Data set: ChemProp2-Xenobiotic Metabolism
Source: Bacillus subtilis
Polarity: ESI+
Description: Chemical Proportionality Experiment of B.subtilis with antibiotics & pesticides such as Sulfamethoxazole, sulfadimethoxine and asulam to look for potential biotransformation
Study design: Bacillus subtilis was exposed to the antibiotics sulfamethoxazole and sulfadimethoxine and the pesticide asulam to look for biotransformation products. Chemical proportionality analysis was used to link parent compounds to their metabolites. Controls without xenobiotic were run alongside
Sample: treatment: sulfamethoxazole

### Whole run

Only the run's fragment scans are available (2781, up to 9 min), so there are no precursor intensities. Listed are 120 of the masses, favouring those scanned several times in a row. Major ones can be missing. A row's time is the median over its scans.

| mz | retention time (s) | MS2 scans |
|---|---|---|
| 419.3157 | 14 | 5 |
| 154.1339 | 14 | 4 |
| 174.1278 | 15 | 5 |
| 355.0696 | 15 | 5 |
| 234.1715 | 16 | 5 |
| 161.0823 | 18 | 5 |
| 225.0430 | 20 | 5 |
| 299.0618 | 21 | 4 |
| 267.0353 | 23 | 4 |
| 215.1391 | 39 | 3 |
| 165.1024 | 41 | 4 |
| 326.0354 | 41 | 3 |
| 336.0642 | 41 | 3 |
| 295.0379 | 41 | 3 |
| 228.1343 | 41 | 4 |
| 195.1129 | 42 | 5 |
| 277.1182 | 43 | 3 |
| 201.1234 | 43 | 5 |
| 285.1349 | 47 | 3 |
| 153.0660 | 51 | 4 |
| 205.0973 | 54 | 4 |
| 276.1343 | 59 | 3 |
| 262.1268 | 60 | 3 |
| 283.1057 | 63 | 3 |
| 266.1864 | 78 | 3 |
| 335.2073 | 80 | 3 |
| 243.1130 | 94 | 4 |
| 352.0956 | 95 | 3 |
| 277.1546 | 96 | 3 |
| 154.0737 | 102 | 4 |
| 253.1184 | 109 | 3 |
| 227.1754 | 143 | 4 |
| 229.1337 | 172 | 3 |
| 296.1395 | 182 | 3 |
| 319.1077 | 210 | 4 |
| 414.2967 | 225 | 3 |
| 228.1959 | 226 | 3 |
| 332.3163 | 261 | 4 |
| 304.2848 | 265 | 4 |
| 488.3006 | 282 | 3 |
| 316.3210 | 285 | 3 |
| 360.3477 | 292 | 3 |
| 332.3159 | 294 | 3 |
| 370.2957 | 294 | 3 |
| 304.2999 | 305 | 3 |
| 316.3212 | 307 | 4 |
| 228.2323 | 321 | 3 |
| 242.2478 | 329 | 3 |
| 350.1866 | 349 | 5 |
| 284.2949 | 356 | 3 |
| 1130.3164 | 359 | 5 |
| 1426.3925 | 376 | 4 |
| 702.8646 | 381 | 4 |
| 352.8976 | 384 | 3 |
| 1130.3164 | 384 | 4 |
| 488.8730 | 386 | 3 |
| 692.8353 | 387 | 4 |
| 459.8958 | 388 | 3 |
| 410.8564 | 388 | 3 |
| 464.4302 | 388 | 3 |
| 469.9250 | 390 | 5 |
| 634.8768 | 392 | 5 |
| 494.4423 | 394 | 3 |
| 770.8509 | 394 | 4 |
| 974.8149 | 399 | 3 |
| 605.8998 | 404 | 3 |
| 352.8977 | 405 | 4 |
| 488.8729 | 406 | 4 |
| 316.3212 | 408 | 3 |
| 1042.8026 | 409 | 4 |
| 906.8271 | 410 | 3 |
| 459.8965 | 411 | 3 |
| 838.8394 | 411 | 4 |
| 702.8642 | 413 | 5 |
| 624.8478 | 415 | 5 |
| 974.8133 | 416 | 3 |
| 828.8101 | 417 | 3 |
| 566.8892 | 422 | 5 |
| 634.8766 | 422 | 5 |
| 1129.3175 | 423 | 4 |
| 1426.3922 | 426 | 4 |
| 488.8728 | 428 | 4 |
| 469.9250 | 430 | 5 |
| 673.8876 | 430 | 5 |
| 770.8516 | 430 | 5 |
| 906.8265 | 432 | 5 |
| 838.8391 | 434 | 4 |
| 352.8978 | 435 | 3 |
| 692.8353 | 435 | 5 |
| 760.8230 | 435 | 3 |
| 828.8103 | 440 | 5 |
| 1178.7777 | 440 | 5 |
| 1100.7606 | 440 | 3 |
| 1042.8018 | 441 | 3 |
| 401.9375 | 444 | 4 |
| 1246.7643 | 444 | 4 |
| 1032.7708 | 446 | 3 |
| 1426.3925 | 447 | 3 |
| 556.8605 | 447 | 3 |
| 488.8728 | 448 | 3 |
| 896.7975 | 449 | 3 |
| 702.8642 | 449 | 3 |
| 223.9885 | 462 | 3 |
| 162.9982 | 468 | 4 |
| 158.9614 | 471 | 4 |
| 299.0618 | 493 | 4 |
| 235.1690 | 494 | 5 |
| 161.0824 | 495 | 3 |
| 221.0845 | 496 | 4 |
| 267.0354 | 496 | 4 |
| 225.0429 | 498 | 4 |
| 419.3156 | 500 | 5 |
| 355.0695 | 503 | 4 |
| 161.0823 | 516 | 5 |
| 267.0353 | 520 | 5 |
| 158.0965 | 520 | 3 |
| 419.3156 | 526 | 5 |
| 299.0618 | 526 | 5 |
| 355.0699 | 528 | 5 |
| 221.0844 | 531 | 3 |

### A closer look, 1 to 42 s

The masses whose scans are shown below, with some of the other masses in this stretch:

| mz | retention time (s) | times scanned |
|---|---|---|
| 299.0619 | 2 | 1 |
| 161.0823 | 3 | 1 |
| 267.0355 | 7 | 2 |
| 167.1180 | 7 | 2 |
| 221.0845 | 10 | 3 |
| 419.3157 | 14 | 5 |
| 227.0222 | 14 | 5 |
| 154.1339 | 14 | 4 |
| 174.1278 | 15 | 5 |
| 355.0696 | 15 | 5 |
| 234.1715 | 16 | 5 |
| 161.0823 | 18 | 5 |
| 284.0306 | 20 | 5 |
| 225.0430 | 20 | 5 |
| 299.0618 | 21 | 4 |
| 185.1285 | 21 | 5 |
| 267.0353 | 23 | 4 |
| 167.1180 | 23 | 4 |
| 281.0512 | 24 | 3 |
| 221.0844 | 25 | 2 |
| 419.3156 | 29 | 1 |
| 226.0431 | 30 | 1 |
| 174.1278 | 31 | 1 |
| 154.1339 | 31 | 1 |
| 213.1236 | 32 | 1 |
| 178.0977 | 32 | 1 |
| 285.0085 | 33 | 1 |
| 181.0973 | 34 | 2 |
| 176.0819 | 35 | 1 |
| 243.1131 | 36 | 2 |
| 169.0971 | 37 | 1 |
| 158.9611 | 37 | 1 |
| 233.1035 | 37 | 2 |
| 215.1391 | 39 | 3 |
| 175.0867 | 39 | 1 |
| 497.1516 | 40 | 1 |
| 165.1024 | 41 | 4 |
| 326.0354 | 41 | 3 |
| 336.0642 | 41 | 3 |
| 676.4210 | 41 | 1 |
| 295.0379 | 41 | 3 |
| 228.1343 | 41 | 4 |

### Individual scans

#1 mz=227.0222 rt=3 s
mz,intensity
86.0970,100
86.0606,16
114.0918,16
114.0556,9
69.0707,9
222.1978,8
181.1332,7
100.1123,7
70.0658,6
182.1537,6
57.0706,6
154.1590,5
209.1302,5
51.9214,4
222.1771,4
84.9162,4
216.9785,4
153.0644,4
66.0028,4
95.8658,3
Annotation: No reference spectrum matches. No confident formula.

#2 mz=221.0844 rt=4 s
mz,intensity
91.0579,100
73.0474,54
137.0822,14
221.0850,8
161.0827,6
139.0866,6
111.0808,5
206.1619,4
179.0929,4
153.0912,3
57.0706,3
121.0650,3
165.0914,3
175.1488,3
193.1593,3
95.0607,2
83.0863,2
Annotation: Likely metal adduct ion. Confidence 0.97.

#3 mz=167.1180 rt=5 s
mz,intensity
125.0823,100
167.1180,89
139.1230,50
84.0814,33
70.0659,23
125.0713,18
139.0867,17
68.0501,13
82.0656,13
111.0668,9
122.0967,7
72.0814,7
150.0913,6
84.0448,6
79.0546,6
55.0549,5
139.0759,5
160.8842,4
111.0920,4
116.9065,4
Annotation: Ion formula C9H15N2O+; adduct and structure open. Confidence 0.99.
Annotated peaks: m/z 167.1180 precursor; m/z 150.0913 C9H12NO+ (NH3 lost); m/z 139.1230 C8H15N2+ (CO lost); m/z 139.0867 C7H11N2O+ (C2H4 lost); m/z 125.0713 C6H9N2O+ (C3H6 lost); m/z 122.0967 C8H12N+ (CH3NO lost); m/z 84.0814 C5H10N+ (C4H5NO lost); m/z 84.0448 C4H6NO+ (C5H9N lost); m/z 82.0656 C5H8N+ (C4H7NO lost); m/z 79.0546 C6H7+ (C3H8N2O lost); m/z 72.0814 C4H10N+ (C5H5NO lost); m/z 70.0659 C4H8N+ (C5H7NO lost); m/z 68.0501 C4H6N+ (C5H9NO lost); m/z 55.0549 C4H7+

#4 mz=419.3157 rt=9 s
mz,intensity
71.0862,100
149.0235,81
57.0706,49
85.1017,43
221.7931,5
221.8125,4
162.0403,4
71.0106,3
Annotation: Likely formula C26H42O4 ([M+H]+, ion C26H43O4+). Confidence 0.98. Class: Benzene and substituted derivatives.
Annotated peaks: m/z 149.0235 C8H5O3+; m/z 85.1017 C6H13+; m/z 71.0862 C5H11+; m/z 57.0706 C4H9+

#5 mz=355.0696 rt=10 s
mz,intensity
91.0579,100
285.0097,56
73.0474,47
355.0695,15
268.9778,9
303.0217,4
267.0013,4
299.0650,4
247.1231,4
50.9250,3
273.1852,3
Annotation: Likely siloxane background ion. Confidence 0.95.

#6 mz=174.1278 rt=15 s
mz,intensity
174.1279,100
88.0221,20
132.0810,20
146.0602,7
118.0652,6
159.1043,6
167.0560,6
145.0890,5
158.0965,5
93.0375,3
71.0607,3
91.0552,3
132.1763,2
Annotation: [M+H]+ of C12H15N; best candidate, uncertain: 2,2,4-Trimethyl-1,2-dihydroquinoline, CC1=CC(C)(C)Nc2ccccc21. Confidence 0.66.
Chance of each structure for C12H15N [M+H]+: 2,2,4-Trimethyl-1,2-dihydroquinoline, CC1=CC(C)(C)Nc2ccccc21: 0.66; not listed: 0.34
Annotated peaks: m/z 174.1279 precursor; m/z 159.1043 C11H13N+•; m/z 158.0965 C11H12N+ (CH4 lost); m/z 145.0890 C10H11N+•; m/z 132.0810 C9H10N+ (C3H6 lost); m/z 118.0652 C8H8N+ (C4H8 lost); m/z 91.0552 C7H7+ (C5H9N lost)

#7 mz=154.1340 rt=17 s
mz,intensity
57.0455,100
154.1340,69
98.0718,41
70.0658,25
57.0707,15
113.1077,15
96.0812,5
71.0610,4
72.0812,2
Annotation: Likely formula C8H15N3 ([M+H]+, ion C8H16N3+). Confidence 0.89.
Annotated peaks: m/z 154.1340 precursor; m/z 113.1077 C6H13N2+ (C2H3N lost); m/z 98.0718 C4H8N3+ (C4H8 lost); m/z 96.0812 C6H10N+ (C2H6N2 lost); m/z 70.0658 C4H8N+ (C4H8N2 lost); m/z 57.0707 C4H9+ (C4H7N3 lost); m/z 57.0455 C2H5N2+ (C6H11N lost)

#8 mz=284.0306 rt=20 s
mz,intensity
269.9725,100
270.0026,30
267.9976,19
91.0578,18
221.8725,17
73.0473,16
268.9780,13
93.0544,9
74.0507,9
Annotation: Likely inorganic or metal-containing ion. This scan alone may not settle the call. Confidence 0.77.

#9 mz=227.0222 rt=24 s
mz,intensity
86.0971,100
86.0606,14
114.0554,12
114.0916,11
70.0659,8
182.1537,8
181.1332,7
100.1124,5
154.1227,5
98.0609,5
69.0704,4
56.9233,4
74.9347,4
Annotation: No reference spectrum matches. No confident formula.

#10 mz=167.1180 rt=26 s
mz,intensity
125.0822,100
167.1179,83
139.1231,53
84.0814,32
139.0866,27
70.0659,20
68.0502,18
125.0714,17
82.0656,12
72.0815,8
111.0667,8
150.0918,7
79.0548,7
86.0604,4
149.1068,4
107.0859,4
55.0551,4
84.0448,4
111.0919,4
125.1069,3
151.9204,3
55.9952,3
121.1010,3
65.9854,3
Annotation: Ion formula C9H15N2O+; adduct and structure open. Confidence 0.99.
Annotated peaks: m/z 167.1179 precursor; m/z 150.0918 C9H12NO+ (NH3 lost); m/z 149.1068 C9H13N2+ (H2O lost); m/z 139.1231 C8H15N2+ (CO lost); m/z 139.0866 C7H11N2O+ (C2H4 lost); m/z 125.0714 C6H9N2O+ (C3H6 lost); m/z 107.0859 C8H11+ (CH4N2O lost); m/z 86.0604 C4H8NO+ (C5H7N lost); m/z 84.0814 C5H10N+ (C4H5NO lost); m/z 82.0656 C5H8N+ (C4H7NO lost); m/z 79.0548 C6H7+ (C3H8N2O lost); m/z 72.0815 C4H10N+ (C5H5NO lost); m/z 70.0659 C4H8N+ (C5H7NO lost); m/z 68.0502 C4H6N+ (C5H9NO lost)

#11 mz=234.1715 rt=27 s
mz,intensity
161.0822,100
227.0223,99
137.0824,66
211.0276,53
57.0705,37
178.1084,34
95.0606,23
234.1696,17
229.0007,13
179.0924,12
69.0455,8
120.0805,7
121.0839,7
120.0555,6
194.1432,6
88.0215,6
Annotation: Likely formula C12H19N5 ([M+H]+, ion C12H20N5+). Confidence 0.74.
Annotated peaks: m/z 234.1696 precursor; m/z 178.1084 C8H12N5+ (C4H8 lost); m/z 161.0822 C8H9N4+ (C4H11N lost); m/z 137.0824 C6H9N4+ (C6H11N lost); m/z 120.0805 C8H10N+; m/z 120.0555 C6H6N3+; m/z 95.0606 C5H7N2+; m/z 69.0455 C3H5N2+; m/z 57.0705 C4H9+

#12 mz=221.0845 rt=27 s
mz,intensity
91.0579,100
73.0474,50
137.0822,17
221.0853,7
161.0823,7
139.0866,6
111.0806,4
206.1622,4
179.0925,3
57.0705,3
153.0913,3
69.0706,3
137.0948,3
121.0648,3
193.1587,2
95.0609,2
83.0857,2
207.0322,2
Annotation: Likely metal adduct ion. Confidence 0.97.

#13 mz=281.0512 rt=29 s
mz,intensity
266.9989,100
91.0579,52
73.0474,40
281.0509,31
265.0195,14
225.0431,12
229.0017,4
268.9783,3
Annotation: Likely siloxane background ion. Confidence 0.95.

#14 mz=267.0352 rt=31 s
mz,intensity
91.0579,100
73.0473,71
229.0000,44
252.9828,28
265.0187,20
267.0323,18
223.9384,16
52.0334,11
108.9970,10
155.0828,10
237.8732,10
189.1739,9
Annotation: Likely iron adduct ion: FeC8H19O4S+. This scan alone may not settle the call. Confidence 0.79.

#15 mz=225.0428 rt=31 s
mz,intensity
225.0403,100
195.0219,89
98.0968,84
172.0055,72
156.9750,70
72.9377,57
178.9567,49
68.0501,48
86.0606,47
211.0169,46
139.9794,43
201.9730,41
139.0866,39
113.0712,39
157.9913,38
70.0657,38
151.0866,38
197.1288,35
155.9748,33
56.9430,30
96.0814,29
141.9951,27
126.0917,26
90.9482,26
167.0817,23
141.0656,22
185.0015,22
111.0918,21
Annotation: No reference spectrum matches. No confident formula. Low-mass fragments fit 113.0712 C5H9N2O+, 86.0606 C4H8NO+, 70.0657 C4H8N+.

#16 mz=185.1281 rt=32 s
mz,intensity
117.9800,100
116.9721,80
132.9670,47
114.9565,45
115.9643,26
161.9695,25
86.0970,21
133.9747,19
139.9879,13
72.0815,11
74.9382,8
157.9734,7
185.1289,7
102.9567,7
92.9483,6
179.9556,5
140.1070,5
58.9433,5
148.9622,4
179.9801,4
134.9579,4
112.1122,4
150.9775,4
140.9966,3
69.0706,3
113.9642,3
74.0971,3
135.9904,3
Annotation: Best ion formula, uncertain: C9H17N2O2+. This scan alone may not settle the call. Some main peaks are unassigned, so the spectrum may be mixed.

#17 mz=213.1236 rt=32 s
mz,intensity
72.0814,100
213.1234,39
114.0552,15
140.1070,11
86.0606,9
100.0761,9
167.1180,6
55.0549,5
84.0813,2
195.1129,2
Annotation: Likely formula C10H16N2O3 ([M+H]+, ion C10H17N2O3+). Confidence 0.76. Class: Carboxylic acids and derivatives.
Chance of each structure for C10H16N2O3 [M+H]+: CC(C)C1NC(=O)C2C(O)CCN2C1=O: 0.18; staphyloamide B, CC(C)C1NC(=O)C2(O)CCCN2C1=O: 0.11; CC(C)C1NC(=O)C2CC(O)CN2C1=O: 0.10; not listed: 0.61
Annotated peaks: m/z 213.1234 precursor; m/z 167.1180 C9H15N2O+ (CH2O2 lost); m/z 140.1070 C8H14NO+ (C2H3NO2 lost); m/z 114.0552 C5H8NO2+ (C5H9NO lost); m/z 100.0761 C5H10NO+; m/z 86.0606 C4H8NO+; m/z 72.0814 C4H10N+; m/z 55.0549 C4H7+

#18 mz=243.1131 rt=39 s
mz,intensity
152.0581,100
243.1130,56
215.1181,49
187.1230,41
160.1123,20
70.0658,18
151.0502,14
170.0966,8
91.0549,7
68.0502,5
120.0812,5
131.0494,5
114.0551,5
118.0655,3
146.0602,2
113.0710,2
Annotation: Ion formula C14H15N2O2+; adduct and structure open. Confidence 1.00.
Annotated peaks: m/z 243.1130 precursor; m/z 215.1181 C13H15N2O+ (CO lost); m/z 187.1230 C12H15N2+ (C2O2 lost); m/z 170.0966 C12H12N+ (C2H3NO2 lost); m/z 160.1123 C11H14N+ (C3HNO2 lost); m/z 152.0581 C7H8N2O2+•; m/z 151.0502 C7H7N2O2+ (C7H8 lost); m/z 131.0494 C9H7O+; m/z 120.0812 C8H10N+; m/z 114.0551 C5H8NO2+; m/z 91.0549 C7H7+; m/z 70.0658 C4H8N+; m/z 68.0502 C4H6N+

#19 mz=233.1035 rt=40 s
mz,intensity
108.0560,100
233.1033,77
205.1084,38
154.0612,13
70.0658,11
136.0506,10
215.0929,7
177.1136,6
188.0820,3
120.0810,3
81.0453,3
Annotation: Likely formula C11H12N4O2 ([M+H]+, ion C11H13N4O2+). Confidence 0.99. Class: Carboxylic acids and derivatives.
Chance of each structure for C11H12N4O2 [M+H]+: O=C1C(=Cc2cnc[nH]2)N=C(O)C2CCCN12 (in silico): 0.21; not listed: 0.79
Annotated peaks: m/z 233.1033 precursor; m/z 215.0929 C11H11N4O+ (H2O lost); m/z 205.1084 C10H13N4O+ (CO lost); m/z 154.0612 C6H8N3O2+ (C5H5N lost); m/z 136.0506 C6H6N3O+ (C5H7NO lost); m/z 108.0560 C5H6N3+; m/z 70.0658 C4H8N+

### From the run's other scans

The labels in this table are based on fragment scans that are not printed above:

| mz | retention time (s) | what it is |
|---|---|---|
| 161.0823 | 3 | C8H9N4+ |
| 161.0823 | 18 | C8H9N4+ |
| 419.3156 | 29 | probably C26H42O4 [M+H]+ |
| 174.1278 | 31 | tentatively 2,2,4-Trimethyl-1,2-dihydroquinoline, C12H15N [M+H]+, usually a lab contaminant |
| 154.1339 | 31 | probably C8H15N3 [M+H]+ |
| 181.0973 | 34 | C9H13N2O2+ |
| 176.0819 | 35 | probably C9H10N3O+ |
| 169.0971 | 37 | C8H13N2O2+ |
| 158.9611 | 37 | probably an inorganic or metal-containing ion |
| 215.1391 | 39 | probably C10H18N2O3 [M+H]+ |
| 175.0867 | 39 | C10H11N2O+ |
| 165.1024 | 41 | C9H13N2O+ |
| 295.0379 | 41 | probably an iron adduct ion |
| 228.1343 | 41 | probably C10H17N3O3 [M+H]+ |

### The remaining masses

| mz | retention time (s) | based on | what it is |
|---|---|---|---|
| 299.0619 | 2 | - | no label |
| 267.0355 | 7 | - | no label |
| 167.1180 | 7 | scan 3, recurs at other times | C9H15N2O+ (perhaps background, or a peak's tail) |
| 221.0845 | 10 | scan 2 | probably a metal adduct ion |
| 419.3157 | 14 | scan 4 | probably C26H42O4 [M+H]+ |
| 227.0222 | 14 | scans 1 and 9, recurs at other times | no label (perhaps background, or a peak's tail) |
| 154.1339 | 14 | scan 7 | probably C8H15N3 [M+H]+ |
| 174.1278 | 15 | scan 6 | tentatively 2,2,4-Trimethyl-1,2-dihydroquinoline, C12H15N [M+H]+, usually a lab contaminant |
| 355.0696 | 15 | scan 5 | probably a siloxane background ion |
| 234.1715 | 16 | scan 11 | probably C12H19N5 [M+H]+ |
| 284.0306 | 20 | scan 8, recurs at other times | probably an inorganic or metal-containing ion (perhaps background, or a peak's tail) |
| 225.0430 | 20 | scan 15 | no label |
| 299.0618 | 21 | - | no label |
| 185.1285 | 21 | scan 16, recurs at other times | tentatively C9H17N2O2+ (the spectrum may be mixed) (perhaps background, or a peak's tail) |
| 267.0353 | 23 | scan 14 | probably an iron adduct ion |
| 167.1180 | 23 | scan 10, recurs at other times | C9H15N2O+ (perhaps background, or a peak's tail) |
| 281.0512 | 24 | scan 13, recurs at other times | probably a siloxane background ion (perhaps background, or a peak's tail) |
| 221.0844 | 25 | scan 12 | probably a metal adduct ion |
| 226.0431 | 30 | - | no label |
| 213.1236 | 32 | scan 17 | probably C10H16N2O3 [M+H]+ |
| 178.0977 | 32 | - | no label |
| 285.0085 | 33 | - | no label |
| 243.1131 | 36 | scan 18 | C14H15N2O2+ |
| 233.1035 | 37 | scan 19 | probably C11H12N4O2 [M+H]+ |
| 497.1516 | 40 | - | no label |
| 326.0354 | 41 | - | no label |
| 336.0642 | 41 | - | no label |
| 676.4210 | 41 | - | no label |